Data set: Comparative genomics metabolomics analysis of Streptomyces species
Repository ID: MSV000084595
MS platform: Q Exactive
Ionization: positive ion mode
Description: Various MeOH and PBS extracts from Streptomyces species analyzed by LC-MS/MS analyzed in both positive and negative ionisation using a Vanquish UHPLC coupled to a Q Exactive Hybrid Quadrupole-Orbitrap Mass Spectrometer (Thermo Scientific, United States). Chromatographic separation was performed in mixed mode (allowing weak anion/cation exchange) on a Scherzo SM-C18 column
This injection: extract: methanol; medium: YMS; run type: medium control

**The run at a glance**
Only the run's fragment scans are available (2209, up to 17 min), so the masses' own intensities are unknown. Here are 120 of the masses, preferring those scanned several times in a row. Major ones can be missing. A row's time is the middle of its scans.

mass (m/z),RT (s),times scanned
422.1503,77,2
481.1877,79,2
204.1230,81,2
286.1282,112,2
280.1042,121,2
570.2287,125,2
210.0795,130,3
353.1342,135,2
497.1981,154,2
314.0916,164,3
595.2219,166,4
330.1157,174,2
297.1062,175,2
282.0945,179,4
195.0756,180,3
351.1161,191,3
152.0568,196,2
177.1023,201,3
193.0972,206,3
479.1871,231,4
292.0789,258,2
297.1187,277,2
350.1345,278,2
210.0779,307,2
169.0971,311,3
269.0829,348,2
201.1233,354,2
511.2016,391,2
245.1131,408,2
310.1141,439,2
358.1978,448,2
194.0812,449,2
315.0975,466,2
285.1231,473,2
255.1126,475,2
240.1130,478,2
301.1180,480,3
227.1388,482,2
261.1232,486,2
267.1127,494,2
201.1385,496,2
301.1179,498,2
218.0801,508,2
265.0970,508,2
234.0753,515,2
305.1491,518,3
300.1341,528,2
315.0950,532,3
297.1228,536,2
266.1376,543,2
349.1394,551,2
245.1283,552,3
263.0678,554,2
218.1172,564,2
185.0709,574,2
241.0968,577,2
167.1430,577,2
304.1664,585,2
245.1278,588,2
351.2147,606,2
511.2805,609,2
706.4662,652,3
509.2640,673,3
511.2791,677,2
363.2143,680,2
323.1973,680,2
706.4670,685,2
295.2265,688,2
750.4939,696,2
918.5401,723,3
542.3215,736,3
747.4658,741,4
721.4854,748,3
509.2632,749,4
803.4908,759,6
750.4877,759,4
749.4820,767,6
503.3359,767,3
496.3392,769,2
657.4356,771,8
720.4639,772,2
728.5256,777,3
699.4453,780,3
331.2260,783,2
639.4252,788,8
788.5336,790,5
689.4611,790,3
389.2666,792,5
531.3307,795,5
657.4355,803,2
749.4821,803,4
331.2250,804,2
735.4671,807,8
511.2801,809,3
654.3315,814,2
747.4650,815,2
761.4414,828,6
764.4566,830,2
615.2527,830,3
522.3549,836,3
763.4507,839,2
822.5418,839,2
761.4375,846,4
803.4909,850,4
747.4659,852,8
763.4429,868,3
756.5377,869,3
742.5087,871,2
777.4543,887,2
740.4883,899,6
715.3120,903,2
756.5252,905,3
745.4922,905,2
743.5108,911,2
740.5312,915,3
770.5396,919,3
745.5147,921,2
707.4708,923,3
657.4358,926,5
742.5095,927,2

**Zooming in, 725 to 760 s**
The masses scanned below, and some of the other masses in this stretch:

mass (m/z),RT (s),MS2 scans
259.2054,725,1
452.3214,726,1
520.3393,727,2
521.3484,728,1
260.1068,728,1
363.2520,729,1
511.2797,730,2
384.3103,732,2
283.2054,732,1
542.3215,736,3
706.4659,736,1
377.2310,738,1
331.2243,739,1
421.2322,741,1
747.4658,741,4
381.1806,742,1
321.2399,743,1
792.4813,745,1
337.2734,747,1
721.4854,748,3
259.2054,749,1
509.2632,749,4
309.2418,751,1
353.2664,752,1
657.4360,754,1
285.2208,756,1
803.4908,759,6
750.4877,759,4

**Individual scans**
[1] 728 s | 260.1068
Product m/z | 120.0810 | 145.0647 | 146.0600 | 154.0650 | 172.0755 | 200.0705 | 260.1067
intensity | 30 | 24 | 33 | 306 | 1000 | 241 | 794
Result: Composition C18H14NO+; not identified further. Confidence 0.97. Class: Organooxygen compounds.
Peaks:
  m/z 260.1067 C18H14NO+ precursor
  m/z 172.0755 C11H10NO+
  m/z 154.0650 C11H8N+

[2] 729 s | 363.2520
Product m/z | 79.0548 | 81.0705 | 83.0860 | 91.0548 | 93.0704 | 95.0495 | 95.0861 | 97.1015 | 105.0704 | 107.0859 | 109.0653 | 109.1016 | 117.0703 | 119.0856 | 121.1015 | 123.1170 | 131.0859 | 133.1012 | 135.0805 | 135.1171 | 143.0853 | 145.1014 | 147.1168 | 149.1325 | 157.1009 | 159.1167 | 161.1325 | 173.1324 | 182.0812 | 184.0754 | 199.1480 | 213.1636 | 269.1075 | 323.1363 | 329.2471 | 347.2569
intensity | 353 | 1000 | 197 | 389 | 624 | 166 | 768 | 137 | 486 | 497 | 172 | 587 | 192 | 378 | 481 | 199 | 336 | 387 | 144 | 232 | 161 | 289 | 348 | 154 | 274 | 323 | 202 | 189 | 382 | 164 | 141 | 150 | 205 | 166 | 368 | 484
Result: Composition C22H35O4+; not identified further. Confidence 1.00.
Peaks:
  m/z 213.1636 C16H21+
  m/z 199.1480 C15H19+
  m/z 173.1324 C13H17+
  m/z 161.1325 C12H17+
  m/z 159.1167 C12H15+
  m/z 157.1009 C12H13+
  m/z 149.1325 C11H17+
  m/z 147.1168 C11H15+
  m/z 145.1014 C11H13+
  m/z 143.0853 C11H11+
  m/z 135.1171 C10H15+
  m/z 135.0805 C9H11O+
  m/z 133.1012 C10H13+
  m/z 131.0859 C10H11+
  m/z 123.1170 C9H15+
  m/z 121.1015 C9H13+
  m/z 119.0856 C9H11+
  m/z 117.0703 C9H9+
  m/z 109.1016 C8H13+
  m/z 109.0653 C7H9O+
  m/z 107.0859 C8H11+
  m/z 105.0704 C8H9+
  m/z 97.1015 C7H13+
  m/z 95.0861 C7H11+
  m/z 95.0495 C6H7O+
  m/z 93.0704 C7H9+
  m/z 91.0548 C7H7+
  m/z 83.0860 C6H11+
  m/z 81.0705 C6H9+
  m/z 79.0548 C6H7+

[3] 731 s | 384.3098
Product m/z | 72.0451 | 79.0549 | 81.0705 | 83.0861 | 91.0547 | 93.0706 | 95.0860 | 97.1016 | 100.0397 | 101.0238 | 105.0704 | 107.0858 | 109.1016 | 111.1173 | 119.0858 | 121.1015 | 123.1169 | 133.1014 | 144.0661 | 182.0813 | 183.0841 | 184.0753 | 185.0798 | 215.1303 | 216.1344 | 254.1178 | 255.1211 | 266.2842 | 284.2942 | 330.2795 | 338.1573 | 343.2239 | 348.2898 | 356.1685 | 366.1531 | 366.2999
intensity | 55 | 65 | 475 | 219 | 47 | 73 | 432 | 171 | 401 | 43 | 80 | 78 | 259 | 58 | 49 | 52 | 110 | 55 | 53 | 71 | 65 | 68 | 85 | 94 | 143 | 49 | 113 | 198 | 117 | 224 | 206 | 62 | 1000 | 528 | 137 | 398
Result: Composition C22H42NO4+; not identified further. Confidence 0.99. Class: Fatty Acyls.
Peaks:
  m/z 366.2999 C22H40NO3+
  m/z 348.2898 C22H38NO2+
  m/z 330.2795 C22H36NO+
  m/z 284.2942 C18H38NO+
  m/z 266.2842 C18H36N+
  m/z 182.0813 C9H12NO3+
  m/z 144.0661 C6H10NO3+
  m/z 133.1014 C10H13+
  m/z 123.1169 C9H15+
  m/z 121.1015 C9H13+
  m/z 119.0858 C9H11+
  m/z 111.1173 C8H15+
  m/z 109.1016 C8H13+
  m/z 107.0858 C8H11+
  m/z 105.0704 C8H9+
  m/z 101.0238 C4H5O3+
  m/z 100.0397 C4H6NO2+
  m/z 97.1016 C7H13+
  m/z 95.0860 C7H11+
  m/z 93.0706 C7H9+
  m/z 91.0547 C7H7+
  m/z 83.0861 C6H11+
  m/z 81.0705 C6H9+
  m/z 79.0549 C6H7+
  m/z 72.0451 C3H6NO+

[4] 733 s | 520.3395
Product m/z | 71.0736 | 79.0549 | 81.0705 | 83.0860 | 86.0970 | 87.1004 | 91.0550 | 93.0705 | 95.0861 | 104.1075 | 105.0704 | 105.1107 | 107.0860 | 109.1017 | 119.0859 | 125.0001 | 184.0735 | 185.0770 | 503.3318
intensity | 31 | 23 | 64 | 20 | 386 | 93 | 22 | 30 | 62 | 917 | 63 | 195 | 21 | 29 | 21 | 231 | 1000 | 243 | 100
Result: lysophosphatidylcholine; LPC 18:2; C26H50NO7P; [M+H]+. Double-bond position and branching are not determined.
Peaks:
  m/z 184.0735 C5H15NO4P+
  m/z 125.0001 C2H6O4P+
  m/z 105.0704 C8H9+
  m/z 104.1075 C5H14NO+
  m/z 95.0861 C7H11+
  m/z 86.0970 C5H12N+
  m/z 81.0705 C6H9+

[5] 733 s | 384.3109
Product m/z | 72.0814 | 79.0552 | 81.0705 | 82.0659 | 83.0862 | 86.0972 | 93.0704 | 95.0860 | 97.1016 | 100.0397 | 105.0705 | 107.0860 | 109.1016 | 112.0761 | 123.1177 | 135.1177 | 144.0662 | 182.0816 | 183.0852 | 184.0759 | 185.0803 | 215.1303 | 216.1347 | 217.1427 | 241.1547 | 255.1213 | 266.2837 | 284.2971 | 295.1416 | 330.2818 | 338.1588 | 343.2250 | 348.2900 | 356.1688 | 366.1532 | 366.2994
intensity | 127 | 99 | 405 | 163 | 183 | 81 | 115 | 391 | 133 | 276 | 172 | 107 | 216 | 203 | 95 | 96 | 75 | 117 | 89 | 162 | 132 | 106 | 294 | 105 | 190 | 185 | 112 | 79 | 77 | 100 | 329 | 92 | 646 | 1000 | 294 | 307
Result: Composition C22H42NO4+; not identified further. Confidence 0.98.
Peaks:
  m/z 348.2900 C22H38NO2+
  m/z 266.2837 C18H36N+
  m/z 185.0803 C9H13O4+
  m/z 182.0816 C9H12NO3+
  m/z 144.0662 C6H10NO3+
  m/z 135.1177 C10H15+
  m/z 123.1177 C9H15+
  m/z 112.0761 C6H10NO+
  m/z 109.1016 C8H13+
  m/z 107.0860 C8H11+
  m/z 105.0705 C8H9+
  m/z 100.0397 C4H6NO2+
  m/z 97.1016 C7H13+
  m/z 95.0860 C7H11+
  m/z 93.0704 C7H9+
  m/z 86.0972 C5H12N+
  m/z 83.0862 C6H11+
  m/z 82.0659 C5H8N+
  m/z 81.0705 C6H9+
  m/z 79.0552 C6H7+
  m/z 72.0814 C4H10N+

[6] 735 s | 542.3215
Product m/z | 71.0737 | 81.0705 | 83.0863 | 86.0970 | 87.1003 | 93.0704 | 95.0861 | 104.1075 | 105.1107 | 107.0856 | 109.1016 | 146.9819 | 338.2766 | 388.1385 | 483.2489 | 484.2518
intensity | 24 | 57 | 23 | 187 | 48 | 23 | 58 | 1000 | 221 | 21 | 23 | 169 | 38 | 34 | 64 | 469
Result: Ion C26H50NNaO7P+, likely [M+Na]+ of C26H50NO7P; structure open. Confidence 0.92. Class: Glycerophospholipids.
Peaks:
  m/z 483.2489 C23H41NaO7P+
  m/z 146.9819 C2H5NaO4P+
  m/z 104.1075 C5H14NO+
  m/z 95.0861 C7H11+
  m/z 86.0970 C5H12N+
  m/z 81.0705 C6H9+

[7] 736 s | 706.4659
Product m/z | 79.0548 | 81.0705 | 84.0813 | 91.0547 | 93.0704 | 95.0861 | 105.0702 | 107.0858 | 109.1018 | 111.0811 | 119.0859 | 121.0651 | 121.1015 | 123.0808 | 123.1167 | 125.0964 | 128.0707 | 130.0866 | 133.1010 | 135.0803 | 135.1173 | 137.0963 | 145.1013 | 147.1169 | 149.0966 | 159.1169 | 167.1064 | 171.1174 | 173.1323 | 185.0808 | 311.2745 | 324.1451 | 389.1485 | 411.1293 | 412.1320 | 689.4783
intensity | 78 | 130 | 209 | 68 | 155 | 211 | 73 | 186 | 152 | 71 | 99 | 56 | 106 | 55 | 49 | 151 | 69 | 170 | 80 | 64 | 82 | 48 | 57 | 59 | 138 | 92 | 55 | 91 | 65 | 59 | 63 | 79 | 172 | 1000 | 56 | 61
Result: Small ions: 173.1323 C13H17+, 171.1174 C13H15+, 159.1169 C12H15+, 149.0966 C10H13O+, 147.1169 C11H15+, 145.1013 C11H13+, 135.1173 C10H15+, 135.0803 C9H11O+, 133.1010 C10H13+, 130.0866 C6H12NO2+, 128.0707 C6H10NO2+, 125.0964 C8H13O+, 123.0808 C8H11O+, 121.1015 C9H13+, 121.0651 C8H9O+, 119.0859 C9H11+, 111.0811 C7H11O+, 109.1018 C8H13+, 107.0858 C8H11+, 105.0702 C8H9+, 95.0861 C7H11+, 93.0704 C7H9+, 91.0547 C7H7+, 84.0813 C5H10N+, 79.0548 C6H7+. Often a marker: 84.0813 (lysine or pipecolate immonium); isomers are possible. Formula candidates: C36H69NO10P+ 0.48.

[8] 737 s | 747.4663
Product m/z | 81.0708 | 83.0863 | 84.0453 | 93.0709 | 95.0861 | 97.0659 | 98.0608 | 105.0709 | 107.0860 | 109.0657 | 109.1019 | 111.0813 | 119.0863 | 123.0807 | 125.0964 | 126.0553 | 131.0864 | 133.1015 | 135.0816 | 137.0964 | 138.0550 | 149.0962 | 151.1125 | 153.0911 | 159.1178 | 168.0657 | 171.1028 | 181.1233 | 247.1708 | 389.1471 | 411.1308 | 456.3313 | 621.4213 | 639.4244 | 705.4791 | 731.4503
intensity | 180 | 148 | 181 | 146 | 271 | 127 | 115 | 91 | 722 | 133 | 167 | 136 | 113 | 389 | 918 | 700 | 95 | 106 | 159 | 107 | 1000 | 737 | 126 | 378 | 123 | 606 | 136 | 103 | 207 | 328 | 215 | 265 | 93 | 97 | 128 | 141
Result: Small ions: 168.0657 C8H10NO3+, 153.0911 C9H13O2+, 149.0962 C10H13O+, 138.0550 C7H8NO2+, 137.0964 C9H13O+, 133.1015 C10H13+, 126.0553 C6H8NO2+, 125.0964 C8H13O+, 123.0807 C8H11O+, 107.0860 C8H11+, 95.0861 C7H11+.

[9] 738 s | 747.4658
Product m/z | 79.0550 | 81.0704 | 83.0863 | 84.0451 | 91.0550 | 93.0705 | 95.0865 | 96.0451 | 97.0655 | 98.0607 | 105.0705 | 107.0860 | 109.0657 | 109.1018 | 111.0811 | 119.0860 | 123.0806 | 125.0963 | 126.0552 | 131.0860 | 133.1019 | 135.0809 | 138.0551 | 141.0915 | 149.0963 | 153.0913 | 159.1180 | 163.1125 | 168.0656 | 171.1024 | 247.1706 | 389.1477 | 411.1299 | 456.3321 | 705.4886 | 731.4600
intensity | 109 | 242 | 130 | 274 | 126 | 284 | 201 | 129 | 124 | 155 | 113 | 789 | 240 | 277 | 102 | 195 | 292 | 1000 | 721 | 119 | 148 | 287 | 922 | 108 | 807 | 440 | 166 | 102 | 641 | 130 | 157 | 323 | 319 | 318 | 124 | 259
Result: Small ions: 168.0656 C8H10NO3+, 153.0913 C9H13O2+, 149.0963 C10H13O+, 141.0915 C8H13O2+, 138.0551 C7H8NO2+, 135.0809 C9H11O+, 131.0860 C10H11+, 126.0552 C6H8NO2+, 125.0963 C8H13O+, 123.0806 C8H11O+, 119.0860 C9H11+, 111.0811 C7H11O+, 109.1018 C8H13+, 107.0860 C8H11+, 105.0705 C8H9+, 93.0705 C7H9+, 81.0704 C6H9+.

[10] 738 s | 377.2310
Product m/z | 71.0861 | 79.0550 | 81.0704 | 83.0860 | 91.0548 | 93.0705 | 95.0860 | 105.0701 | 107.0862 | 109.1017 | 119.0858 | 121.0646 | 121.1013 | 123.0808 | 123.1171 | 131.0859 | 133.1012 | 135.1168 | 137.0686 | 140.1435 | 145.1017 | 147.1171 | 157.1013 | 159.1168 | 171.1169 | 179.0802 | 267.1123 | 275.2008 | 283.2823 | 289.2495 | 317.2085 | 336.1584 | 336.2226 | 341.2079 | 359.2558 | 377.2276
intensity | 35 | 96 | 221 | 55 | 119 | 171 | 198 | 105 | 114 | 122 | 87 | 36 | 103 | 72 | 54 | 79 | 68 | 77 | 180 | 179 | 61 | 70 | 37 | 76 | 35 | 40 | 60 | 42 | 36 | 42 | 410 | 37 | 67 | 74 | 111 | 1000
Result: Ion C20H34NaO5+, likely [M+Na]+ of C20H34O5; structure open. Confidence 0.94.
Peaks:
  m/z 377.2276 C20H34NaO5+ precursor
  m/z 317.2085 C18H30NaO3+
  m/z 275.2008 C18H27O2+
  m/z 171.1169 C13H15+
  m/z 159.1168 C12H15+
  m/z 157.1013 C12H13+
  m/z 147.1171 C11H15+
  m/z 145.1017 C11H13+
  m/z 135.1168 C10H15+
  m/z 133.1012 C10H13+
  m/z 131.0859 C10H11+
  m/z 123.1171 C9H15+
  m/z 123.0808 C8H11O+
  m/z 121.1013 C9H13+
  m/z 121.0646 C8H9O+
  m/z 119.0858 C9H11+
  m/z 109.1017 C8H13+
  m/z 107.0862 C8H11+
  m/z 105.0701 C8H9+
  m/z 95.0860 C7H11+
  m/z 93.0705 C7H9+
  m/z 91.0548 C7H7+
  m/z 83.0860 C6H11+
  m/z 81.0704 C6H9+
  m/z 79.0550 C6H7+
  m/z 71.0861 C5H11+

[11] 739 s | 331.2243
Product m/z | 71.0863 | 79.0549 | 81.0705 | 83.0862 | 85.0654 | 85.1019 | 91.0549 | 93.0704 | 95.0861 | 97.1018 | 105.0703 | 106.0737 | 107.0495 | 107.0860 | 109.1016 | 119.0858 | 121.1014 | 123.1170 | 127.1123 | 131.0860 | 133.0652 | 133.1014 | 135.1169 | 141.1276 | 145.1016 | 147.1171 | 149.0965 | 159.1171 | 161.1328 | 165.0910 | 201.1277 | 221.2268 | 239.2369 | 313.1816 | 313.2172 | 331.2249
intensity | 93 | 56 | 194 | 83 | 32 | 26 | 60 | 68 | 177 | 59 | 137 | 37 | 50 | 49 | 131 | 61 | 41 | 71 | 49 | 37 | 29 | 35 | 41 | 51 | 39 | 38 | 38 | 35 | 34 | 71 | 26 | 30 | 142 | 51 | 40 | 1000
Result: Composition C19H32NaO3+; not identified further. This ion alone may not settle the call. Confidence 0.97.
Peaks:
  m/z 331.2249 C19H32NaO3+ precursor
  m/z 239.2369 C16H31O+
  m/z 221.2268 C16H29+
  m/z 165.0910 C10H13O2+
  m/z 161.1328 C12H17+
  m/z 159.1171 C12H15+
  m/z 149.0965 C10H13O+
  m/z 147.1171 C11H15+
  m/z 145.1016 C11H13+
  m/z 141.1276 C9H17O+
  m/z 135.1169 C10H15+
  m/z 133.1014 C10H13+
  m/z 133.0652 C9H9O+
  m/z 131.0860 C10H11+
  m/z 127.1123 C8H15O+
  m/z 123.1170 C9H15+
  m/z 121.1014 C9H13+
  m/z 119.0858 C9H11+
  m/z 109.1016 C8H13+
  m/z 107.0860 C8H11+
  m/z 107.0495 C7H7O+
  m/z 105.0703 C8H9+
  m/z 97.1018 C7H13+
  m/z 95.0861 C7H11+
  m/z 93.0704 C7H9+
  m/z 91.0549 C7H7+
  m/z 85.1019 C6H13+
  m/z 85.0654 C5H9O+
  m/z 83.0862 C6H11+
  m/z 81.0705 C6H9+
  m/z 79.0549 C6H7+
  m/z 71.0863 C5H11+

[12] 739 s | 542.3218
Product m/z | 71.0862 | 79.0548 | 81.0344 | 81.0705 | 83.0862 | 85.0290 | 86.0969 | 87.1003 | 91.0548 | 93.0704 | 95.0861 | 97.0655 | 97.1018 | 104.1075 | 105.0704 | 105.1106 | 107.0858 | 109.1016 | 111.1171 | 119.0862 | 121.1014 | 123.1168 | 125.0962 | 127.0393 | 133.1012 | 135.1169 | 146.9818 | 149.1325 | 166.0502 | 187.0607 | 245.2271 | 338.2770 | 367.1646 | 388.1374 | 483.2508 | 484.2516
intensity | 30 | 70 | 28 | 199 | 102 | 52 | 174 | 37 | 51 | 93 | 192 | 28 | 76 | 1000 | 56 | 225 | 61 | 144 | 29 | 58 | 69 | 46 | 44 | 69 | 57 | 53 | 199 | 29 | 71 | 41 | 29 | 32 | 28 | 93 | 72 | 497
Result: Ion C26H50NNaO7P+, likely [M+Na]+ of C26H50NO7P; structure open. Confidence 0.91. Class: Glycerophospholipids. This scan alone may not settle the call.
Peaks:
  m/z 166.0502 C8H8NO3+
  m/z 146.9818 C2H5NaO4P+
  m/z 135.1169 C10H15+
  m/z 133.1012 C10H13+
  m/z 127.0393 C6H7O3+
  m/z 125.0962 C8H13O+
  m/z 123.1168 C9H15+
  m/z 121.1014 C9H13+
  m/z 119.0862 C9H11+
  m/z 109.1016 C8H13+
  m/z 107.0858 C8H11+
  m/z 105.0704 C8H9+
  m/z 104.1075 C5H14NO+
  m/z 97.1018 C7H13+
  m/z 95.0861 C7H11+
  m/z 93.0704 C7H9+
  m/z 91.0548 C7H7+
  m/z 86.0969 C5H12N+
  m/z 85.0290 C4H5O2+
  m/z 83.0862 C6H11+
  m/z 81.0705 C6H9+
  m/z 79.0548 C6H7+

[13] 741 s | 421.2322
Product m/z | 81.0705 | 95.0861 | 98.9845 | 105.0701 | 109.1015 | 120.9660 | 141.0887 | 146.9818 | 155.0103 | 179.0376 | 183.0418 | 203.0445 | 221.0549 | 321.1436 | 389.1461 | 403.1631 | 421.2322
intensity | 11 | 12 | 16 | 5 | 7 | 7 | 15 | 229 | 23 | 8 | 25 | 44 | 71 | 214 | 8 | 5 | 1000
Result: Ion C18H39NaO7P+, likely [M+Na]+ of C18H39O7P; structure open. Confidence 0.99. Class: Organic phosphoric acids and derivatives.
Peaks:
  m/z 421.2322 C18H39NaO7P+ precursor
  m/z 321.1436 C12H27NaO6P+
  m/z 221.0549 C6H15NaO5P+
  m/z 203.0445 C6H13NaO4P+
  m/z 146.9818 C2H5NaO4P+
  m/z 141.0887 C6H14NaO2+
  m/z 95.0861 C7H11+
  m/z 81.0705 C6H9+
Candidates for C18H39O7P [M+Na]+, with the chance of each:
  Tri(butoxyethyl)phosphate, CCCCOCCOP(=O)(OCCOCCCC)OCCOCCCC (17%)
  other (83%)

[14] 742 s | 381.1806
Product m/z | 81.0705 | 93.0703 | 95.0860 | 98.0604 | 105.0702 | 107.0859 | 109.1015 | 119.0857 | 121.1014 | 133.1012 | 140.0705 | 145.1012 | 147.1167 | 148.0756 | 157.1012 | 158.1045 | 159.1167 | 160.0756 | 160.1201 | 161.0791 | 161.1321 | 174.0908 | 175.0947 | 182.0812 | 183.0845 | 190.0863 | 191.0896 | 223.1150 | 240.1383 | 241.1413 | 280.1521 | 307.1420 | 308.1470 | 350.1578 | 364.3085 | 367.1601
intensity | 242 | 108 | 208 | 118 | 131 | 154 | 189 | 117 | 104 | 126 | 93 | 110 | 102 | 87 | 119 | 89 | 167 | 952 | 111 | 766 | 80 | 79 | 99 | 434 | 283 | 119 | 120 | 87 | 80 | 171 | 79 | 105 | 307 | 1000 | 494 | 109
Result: Ion C22H25N2O4+, likely [M+H]+ of C22H24N2O4; structure open. This scan alone may not settle the call. Confidence 0.89.
Peaks:
  m/z 240.1383 C16H18NO+
  m/z 190.0863 C11H12NO2+
  m/z 182.0812 C9H12NO3+
  m/z 174.0908 C11H12NO+
  m/z 161.1321 C12H17+
  m/z 160.0756 C10H10NO+
  m/z 159.1167 C12H15+
  m/z 157.1012 C12H13+
  m/z 148.0756 C9H10NO+
  m/z 147.1167 C11H15+
  m/z 145.1012 C11H13+
  m/z 140.0705 C7H10NO2+
  m/z 133.1012 C10H13+
  m/z 121.1014 C9H13+
  m/z 119.0857 C9H11+
  m/z 109.1015 C8H13+
  m/z 107.0859 C8H11+
  m/z 105.0702 C8H9+
  m/z 98.0604 C5H8NO+
  m/z 95.0860 C7H11+
  m/z 93.0703 C7H9+
  m/z 81.0705 C6H9+

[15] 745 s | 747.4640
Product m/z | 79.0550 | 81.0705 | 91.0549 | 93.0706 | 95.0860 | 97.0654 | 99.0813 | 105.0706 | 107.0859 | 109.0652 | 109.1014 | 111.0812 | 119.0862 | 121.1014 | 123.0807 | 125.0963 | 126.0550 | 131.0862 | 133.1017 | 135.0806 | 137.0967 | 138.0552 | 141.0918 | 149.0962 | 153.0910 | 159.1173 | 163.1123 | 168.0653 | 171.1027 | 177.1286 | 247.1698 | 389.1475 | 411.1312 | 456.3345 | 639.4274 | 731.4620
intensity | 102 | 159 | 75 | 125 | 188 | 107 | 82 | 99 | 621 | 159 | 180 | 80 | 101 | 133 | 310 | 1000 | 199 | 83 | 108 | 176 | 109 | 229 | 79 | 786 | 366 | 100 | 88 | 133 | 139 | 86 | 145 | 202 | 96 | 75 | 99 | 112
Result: Small ions: 168.0653 C8H10NO3+, 163.1123 C11H15O+, 159.1173 C12H15+, 149.0962 C10H13O+, 138.0552 C7H8NO2+, 137.0967 C9H13O+, 135.0806 C9H11O+, 133.1017 C10H13+, 131.0862 C10H11+, 126.0550 C6H8NO2+, 125.0963 C8H13O+, 123.0807 C8H11O+, 121.1014 C9H13+, 109.1014 C8H13+, 109.0652 C7H9O+, 107.0859 C8H11+, 97.0654 C6H9O+, 95.0860 C7H11+. Formula candidates: C37H67N2O13+ 0.38.

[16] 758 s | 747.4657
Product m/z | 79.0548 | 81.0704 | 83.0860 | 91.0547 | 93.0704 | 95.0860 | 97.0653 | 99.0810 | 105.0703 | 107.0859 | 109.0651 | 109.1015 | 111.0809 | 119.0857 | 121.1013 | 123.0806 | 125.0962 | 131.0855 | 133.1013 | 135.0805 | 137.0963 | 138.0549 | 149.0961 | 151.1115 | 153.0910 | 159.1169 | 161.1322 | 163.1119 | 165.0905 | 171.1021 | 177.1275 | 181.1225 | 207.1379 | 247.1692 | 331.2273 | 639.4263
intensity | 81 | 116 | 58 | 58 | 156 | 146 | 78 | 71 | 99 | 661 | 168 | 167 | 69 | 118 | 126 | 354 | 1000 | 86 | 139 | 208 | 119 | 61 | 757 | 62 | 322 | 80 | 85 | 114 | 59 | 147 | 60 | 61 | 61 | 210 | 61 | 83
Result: [M+Na]+ of C40H68O11; probably Nigericin, COC1CC(CC2CCC(C)C(C(C)C(=O)O)O2)OC2(OC(C)(C3CCC(C)(C4OC(C5OC(O)(CO)C(C)CC5C)CC4C)O3)CC2C)C1C or a near isomer. This ion alone may not settle the call. Confidence 0.78.
Peaks:
  m/z 639.4263 C39H59O7+
  m/z 331.2273 C21H31O3+
  m/z 247.1692 C16H23O2+
  m/z 207.1379 C13H19O2+
  m/z 181.1225 C11H17O2+
  m/z 177.1275 C12H17O+
  m/z 171.1021 C9H15O3+
  m/z 165.0905 C10H13O2+
  m/z 163.1119 C11H15O+
  m/z 161.1322 C12H17+
  m/z 159.1169 C12H15+
  m/z 153.0910 C9H13O2+
  m/z 151.1115 C10H15O+
  m/z 149.0961 C10H13O+
  m/z 137.0963 C9H13O+
  m/z 135.0805 C9H11O+
  m/z 133.1013 C10H13+
  m/z 131.0855 C10H11+
  m/z 125.0962 C8H13O+
  m/z 123.0806 C8H11O+
  m/z 121.1013 C9H13+
  m/z 119.0857 C9H11+
  m/z 111.0809 C7H11O+
  m/z 109.1015 C8H13+
  m/z 109.0651 C7H9O+
  m/z 107.0859 C8H11+
  m/z 105.0703 C8H9+
  m/z 99.0810 C6H11O+
  m/z 97.0653 C6H9O+
  m/z 95.0860 C7H11+
  m/z 93.0704 C7H9+
  m/z 91.0547 C7H7+
  m/z 83.0860 C6H11+
  m/z 81.0704 C6H9+
  m/z 79.0548 C6H7+

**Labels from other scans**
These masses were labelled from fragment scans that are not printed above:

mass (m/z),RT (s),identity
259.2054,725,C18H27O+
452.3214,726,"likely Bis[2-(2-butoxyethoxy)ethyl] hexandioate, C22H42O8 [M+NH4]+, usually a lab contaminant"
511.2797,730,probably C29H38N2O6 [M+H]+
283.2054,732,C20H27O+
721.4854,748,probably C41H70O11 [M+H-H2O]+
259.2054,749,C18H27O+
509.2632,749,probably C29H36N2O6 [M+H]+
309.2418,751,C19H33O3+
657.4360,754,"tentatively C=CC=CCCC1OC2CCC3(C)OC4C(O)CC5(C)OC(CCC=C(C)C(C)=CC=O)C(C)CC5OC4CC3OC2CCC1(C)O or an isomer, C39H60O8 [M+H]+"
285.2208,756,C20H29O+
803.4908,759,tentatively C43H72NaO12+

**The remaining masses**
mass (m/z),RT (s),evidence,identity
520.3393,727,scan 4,"LPC 18:2, C26H50NO7P [M+H]+"
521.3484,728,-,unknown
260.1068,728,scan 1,C18H14NO+
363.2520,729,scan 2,C22H35O4+
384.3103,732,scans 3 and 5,C22H42NO4+
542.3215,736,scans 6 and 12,probably C26H50NO7P [M+Na]+
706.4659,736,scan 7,unknown
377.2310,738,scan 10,probably C20H34O5 [M+Na]+
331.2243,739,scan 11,probably C19H32NaO3+
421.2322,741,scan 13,probably C18H39O7P [M+Na]+
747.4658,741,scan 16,"likely Nigericin or an isomer, C40H68O11 [M+Na]+"
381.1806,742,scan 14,probably C22H24N2O4 [M+H]+
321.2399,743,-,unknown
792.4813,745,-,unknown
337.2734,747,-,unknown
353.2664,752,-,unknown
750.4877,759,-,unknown